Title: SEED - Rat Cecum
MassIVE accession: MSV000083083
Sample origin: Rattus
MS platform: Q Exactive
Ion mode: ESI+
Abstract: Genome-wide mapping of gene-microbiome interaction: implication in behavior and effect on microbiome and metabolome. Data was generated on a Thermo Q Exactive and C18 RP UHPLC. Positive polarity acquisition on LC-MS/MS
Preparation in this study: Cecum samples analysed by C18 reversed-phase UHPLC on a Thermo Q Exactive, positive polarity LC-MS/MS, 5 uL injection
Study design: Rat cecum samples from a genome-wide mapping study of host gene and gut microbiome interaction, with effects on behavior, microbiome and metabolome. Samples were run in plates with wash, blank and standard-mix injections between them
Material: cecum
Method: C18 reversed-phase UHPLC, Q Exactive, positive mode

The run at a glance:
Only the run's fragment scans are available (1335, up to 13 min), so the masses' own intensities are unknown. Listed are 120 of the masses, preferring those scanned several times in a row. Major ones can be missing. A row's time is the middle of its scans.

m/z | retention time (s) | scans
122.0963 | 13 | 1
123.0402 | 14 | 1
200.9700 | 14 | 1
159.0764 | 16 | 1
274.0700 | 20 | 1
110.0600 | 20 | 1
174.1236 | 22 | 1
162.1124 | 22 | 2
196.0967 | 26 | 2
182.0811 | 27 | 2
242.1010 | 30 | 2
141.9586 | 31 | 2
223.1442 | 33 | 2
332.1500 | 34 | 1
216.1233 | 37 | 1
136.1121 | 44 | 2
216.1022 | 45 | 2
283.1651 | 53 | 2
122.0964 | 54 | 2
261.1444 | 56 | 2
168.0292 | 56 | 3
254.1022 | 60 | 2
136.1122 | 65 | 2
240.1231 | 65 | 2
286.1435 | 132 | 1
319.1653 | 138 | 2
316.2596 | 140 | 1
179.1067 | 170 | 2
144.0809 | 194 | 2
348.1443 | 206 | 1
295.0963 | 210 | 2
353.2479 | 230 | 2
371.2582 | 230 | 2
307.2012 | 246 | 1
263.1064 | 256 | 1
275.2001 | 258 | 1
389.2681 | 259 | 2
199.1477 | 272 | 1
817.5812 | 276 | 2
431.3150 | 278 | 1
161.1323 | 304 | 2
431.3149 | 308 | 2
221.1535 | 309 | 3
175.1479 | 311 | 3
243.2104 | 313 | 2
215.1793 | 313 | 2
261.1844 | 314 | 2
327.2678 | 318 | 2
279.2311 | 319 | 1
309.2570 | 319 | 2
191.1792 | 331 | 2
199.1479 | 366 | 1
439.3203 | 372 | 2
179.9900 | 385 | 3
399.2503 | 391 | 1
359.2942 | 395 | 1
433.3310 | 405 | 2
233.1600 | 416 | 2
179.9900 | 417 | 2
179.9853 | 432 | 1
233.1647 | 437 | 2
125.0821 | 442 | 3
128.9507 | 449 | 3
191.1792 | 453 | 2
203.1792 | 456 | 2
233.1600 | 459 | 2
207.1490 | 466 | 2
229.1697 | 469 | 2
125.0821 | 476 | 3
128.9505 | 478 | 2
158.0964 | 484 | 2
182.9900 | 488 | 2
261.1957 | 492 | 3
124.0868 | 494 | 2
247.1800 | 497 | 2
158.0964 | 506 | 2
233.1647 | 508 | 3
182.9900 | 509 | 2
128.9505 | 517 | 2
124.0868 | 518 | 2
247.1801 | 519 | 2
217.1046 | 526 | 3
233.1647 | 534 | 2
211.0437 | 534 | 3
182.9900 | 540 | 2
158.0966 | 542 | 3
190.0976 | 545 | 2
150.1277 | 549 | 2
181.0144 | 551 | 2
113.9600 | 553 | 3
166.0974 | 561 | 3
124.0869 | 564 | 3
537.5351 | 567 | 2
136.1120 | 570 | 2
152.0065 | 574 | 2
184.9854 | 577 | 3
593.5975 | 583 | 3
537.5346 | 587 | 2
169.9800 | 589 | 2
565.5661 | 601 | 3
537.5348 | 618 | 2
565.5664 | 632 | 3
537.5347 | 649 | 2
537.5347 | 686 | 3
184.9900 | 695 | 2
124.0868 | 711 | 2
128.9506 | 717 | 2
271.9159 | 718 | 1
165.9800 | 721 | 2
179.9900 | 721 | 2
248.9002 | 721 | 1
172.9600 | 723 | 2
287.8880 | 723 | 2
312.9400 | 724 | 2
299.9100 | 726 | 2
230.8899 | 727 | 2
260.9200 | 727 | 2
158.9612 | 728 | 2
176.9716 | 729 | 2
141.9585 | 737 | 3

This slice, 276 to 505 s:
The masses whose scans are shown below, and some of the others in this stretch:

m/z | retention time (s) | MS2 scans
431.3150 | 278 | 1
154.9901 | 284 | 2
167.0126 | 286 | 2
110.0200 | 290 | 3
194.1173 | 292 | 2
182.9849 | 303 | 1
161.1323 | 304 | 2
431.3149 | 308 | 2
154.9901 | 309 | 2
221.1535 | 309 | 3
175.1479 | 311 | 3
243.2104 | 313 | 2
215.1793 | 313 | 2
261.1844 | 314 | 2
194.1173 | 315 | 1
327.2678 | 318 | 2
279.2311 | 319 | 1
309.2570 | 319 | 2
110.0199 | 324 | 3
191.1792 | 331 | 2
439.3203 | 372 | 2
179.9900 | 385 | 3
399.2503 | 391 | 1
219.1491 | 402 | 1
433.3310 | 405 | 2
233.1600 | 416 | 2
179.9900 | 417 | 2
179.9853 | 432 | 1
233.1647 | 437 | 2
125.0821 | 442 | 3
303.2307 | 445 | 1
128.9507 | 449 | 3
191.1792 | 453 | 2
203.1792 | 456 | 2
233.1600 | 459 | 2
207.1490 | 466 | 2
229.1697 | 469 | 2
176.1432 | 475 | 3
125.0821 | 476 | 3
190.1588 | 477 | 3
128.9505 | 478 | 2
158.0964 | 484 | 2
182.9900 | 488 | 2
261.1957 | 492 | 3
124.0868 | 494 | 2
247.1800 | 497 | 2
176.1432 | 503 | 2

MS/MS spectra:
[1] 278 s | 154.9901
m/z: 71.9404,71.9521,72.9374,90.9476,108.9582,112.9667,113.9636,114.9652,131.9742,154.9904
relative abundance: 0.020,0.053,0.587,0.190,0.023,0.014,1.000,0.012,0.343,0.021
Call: Likely inorganic or metal-containing ion.

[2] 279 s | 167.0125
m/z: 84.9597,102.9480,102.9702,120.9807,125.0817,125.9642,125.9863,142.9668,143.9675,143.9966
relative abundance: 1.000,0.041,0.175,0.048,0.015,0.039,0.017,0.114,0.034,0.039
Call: Likely inorganic or metal-containing ion.

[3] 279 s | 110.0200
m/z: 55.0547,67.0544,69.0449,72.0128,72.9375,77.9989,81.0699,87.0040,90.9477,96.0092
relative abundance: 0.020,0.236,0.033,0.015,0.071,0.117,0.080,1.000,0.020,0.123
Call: Unknown.

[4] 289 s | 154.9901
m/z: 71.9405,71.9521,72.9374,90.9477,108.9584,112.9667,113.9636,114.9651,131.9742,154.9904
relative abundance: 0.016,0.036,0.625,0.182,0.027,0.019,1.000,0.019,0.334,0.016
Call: Likely inorganic or metal-containing ion.

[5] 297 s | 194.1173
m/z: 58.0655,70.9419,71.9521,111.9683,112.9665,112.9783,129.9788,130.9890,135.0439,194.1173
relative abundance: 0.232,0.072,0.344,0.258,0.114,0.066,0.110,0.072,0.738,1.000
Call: Likely formula C11H16NO2 ([M]+, ion C11H16NO2+).
Peak formulas, by exact mass: m/z 58.0655 C3H8N+ | m/z 135.0439 C8H7O2+ (C3H9N lost) | m/z 194.1173 C11H16NO2+ (precursor)
Candidates for C11H16NO2 [M]+, with the chance of each: (4-carboxyphenyl)methyl-trimethylazanium, C[N+](C)(C)Cc1ccc(C(=O)O)cc1, p=53% | something else, p=47%

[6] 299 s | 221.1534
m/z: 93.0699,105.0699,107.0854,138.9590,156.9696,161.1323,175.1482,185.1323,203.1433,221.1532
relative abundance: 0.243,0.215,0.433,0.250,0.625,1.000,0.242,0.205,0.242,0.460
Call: Likely formula C14H20O2 ([M+H]+, ion C14H21O2+).
Peak formulas, by exact mass: m/z 93.0699 C7H9+ | m/z 105.0699 C8H9+ | m/z 107.0854 C8H11+ | m/z 161.1323 C12H17+ (C2H4O2 lost) | m/z 175.1482 C13H19+ (CH2O2 lost) | m/z 185.1323 C14H17+ (2 H2O lost) | m/z 203.1433 C14H19O+ (H2O lost) | m/z 221.1532 C14H21O2+ (precursor)
Candidates for C14H20O2 [M+H]+, with the chance of each: C=C1CCCC2(C)CC3OC(=O)CC3CC12, p=10% | something else, p=90%

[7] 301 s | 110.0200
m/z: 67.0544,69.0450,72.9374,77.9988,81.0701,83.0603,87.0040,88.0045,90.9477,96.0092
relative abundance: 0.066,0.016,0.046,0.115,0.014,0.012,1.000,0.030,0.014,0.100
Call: Likely inorganic or metal-containing ion. A better scan would help confirm this.

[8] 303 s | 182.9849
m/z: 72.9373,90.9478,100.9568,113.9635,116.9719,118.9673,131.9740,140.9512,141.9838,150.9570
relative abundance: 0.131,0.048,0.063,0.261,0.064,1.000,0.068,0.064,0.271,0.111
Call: Likely inorganic or metal-containing ion.

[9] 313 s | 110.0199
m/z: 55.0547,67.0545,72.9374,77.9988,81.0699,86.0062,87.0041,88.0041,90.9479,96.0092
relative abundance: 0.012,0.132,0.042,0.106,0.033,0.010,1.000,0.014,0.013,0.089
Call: Likely inorganic or metal-containing ion. A better scan would help confirm this.

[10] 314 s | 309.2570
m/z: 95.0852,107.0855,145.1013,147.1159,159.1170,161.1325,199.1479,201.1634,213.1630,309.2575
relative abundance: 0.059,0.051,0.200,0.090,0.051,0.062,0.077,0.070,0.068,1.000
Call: Composition C23H33+; not identified further. A better scan would help confirm this.
Peak formulas, by exact mass: m/z 95.0852 C7H11+ | m/z 107.0855 C8H11+ | m/z 145.1013 C11H13+ | m/z 147.1159 C11H15+ | m/z 159.1170 C12H15+ | m/z 161.1325 C12H17+ | m/z 199.1479 C15H19+ | m/z 201.1634 C15H21+ | m/z 213.1630 C16H21+ (C7H12 lost) | m/z 309.2575 C23H33+ (precursor)

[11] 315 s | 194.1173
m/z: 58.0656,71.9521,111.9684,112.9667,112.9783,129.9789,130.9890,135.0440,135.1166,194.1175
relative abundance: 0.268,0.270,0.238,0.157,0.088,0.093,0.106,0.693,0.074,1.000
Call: Likely formula C11H16NO2 ([M]+, ion C11H16NO2+).
Peak formulas, by exact mass: m/z 58.0656 C3H8N+ | m/z 135.0440 C8H7O2+ (C3H9N lost) | m/z 135.1166 C10H15+ (CHNO2 lost) | m/z 194.1175 C11H16NO2+ (precursor)
Candidates for C11H16NO2 [M]+, with the chance of each: (4-carboxyphenyl)methyl-trimethylazanium, C[N+](C)(C)Cc1ccc(C(=O)O)cc1, p=53% | something else, p=47%

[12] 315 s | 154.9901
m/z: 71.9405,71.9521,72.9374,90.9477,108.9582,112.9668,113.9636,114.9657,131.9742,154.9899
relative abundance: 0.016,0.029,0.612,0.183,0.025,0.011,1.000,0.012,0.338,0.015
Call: Likely inorganic or metal-containing ion.

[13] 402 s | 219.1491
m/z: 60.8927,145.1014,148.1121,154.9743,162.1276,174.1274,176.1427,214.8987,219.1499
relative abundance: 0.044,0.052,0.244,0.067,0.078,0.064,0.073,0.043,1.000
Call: Likely formula C13H18N2O ([M+H]+, ion C13H19N2O+).
Peak formulas, by exact mass: m/z 145.1014 C11H13+ (C2H6N2O lost) | m/z 148.1121 C10H14N+ (C3H5NO lost) | m/z 162.1276 C11H16N+ (C2H3NO lost) | m/z 174.1274 C12H16N+ (CH3NO lost) | m/z 176.1427 C12H18N+ (HNCO lost) | m/z 219.1499 C13H19N2O+ (precursor)

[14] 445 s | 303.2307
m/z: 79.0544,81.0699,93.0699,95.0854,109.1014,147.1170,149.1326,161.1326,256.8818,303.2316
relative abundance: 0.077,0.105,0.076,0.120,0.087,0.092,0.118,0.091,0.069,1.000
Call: Composition C20H31O2+; not identified further.
Peak formulas, by exact mass: m/z 79.0544 C6H7+ | m/z 81.0699 C6H9+ | m/z 93.0699 C7H9+ | m/z 95.0854 C7H11+ | m/z 109.1014 C8H13+ | m/z 147.1170 C11H15+ | m/z 149.1326 C11H17+ | m/z 161.1326 C12H17+ | m/z 303.2316 C20H31O2+ (precursor)

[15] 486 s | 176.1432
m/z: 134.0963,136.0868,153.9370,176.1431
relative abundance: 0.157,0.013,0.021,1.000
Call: Composition C12H18N+; not identified further.
Peak formulas, by exact mass: m/z 134.0963 C9H12N+ (C3H6 lost) | m/z 176.1431 C12H18N+ (precursor)

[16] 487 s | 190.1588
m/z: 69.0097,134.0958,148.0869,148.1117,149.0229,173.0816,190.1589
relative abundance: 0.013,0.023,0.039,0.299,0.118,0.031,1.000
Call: Composition C13H20N+; not identified further.
Peak formulas, by exact mass: m/z 134.0958 C9H12N+ (C4H8 lost) | m/z 148.1117 C10H14N+ (C3H6 lost) | m/z 190.1589 C13H20N+ (precursor)

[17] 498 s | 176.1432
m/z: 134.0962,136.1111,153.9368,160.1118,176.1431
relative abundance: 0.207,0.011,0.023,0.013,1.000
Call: Composition C12H18N+; not identified further.
Peak formulas, by exact mass: m/z 134.0962 C9H12N+ (C3H6 lost) | m/z 136.1111 C9H14N+ (C3H4 lost) | m/z 160.1118 C11H14N+ (CH4 lost) | m/z 176.1431 C12H18N+ (precursor)

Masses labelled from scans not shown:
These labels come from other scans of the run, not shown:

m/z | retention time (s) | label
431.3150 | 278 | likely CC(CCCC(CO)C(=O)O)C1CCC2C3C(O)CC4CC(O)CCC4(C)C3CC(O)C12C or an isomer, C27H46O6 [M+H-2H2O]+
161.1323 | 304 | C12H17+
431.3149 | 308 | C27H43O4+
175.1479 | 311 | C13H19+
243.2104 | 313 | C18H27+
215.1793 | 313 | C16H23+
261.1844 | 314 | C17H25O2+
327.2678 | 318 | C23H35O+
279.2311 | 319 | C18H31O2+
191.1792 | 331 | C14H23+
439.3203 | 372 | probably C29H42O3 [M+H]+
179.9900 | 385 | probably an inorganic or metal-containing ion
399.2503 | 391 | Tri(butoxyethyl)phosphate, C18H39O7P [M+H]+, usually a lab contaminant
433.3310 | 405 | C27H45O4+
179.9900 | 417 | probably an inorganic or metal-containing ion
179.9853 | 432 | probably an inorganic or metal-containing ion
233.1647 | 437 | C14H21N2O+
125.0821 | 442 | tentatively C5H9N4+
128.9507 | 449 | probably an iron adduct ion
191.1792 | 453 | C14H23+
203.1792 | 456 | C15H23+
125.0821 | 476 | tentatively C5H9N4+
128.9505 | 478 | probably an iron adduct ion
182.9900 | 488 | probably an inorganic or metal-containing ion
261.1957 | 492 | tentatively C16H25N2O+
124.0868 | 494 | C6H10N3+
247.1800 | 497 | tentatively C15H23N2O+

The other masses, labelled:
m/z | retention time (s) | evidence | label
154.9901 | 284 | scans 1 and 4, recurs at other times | probably an inorganic or metal-containing ion (perhaps background, or a peak's tail)
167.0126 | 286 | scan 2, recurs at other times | probably an inorganic or metal-containing ion (perhaps background, or a peak's tail)
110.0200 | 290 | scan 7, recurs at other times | probably an inorganic or metal-containing ion (perhaps background, or a peak's tail)
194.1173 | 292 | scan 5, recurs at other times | probably C11H16NO2 [M]+ (perhaps background, or a peak's tail)
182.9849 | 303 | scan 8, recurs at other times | probably an inorganic or metal-containing ion (perhaps background, or a peak's tail)
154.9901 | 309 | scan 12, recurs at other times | probably an inorganic or metal-containing ion (perhaps background, or a peak's tail)
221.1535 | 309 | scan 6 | probably C14H20O2 [M+H]+
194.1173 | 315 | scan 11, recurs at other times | probably C11H16NO2 [M]+ (perhaps background, or a peak's tail)
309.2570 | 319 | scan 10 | probably C23H33+
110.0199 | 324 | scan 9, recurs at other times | probably an inorganic or metal-containing ion (perhaps background, or a peak's tail)
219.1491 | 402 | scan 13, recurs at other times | probably C13H18N2O [M+H]+ (perhaps background, or a peak's tail)
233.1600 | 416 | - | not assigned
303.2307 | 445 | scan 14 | C20H31O2+
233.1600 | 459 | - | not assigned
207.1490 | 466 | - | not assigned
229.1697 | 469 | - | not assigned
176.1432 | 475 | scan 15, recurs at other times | C12H18N+ (perhaps background, or a peak's tail)
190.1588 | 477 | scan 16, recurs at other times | C13H20N+ (perhaps background, or a peak's tail)
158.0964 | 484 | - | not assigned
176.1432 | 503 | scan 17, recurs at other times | C12H18N+ (perhaps background, or a peak's tail)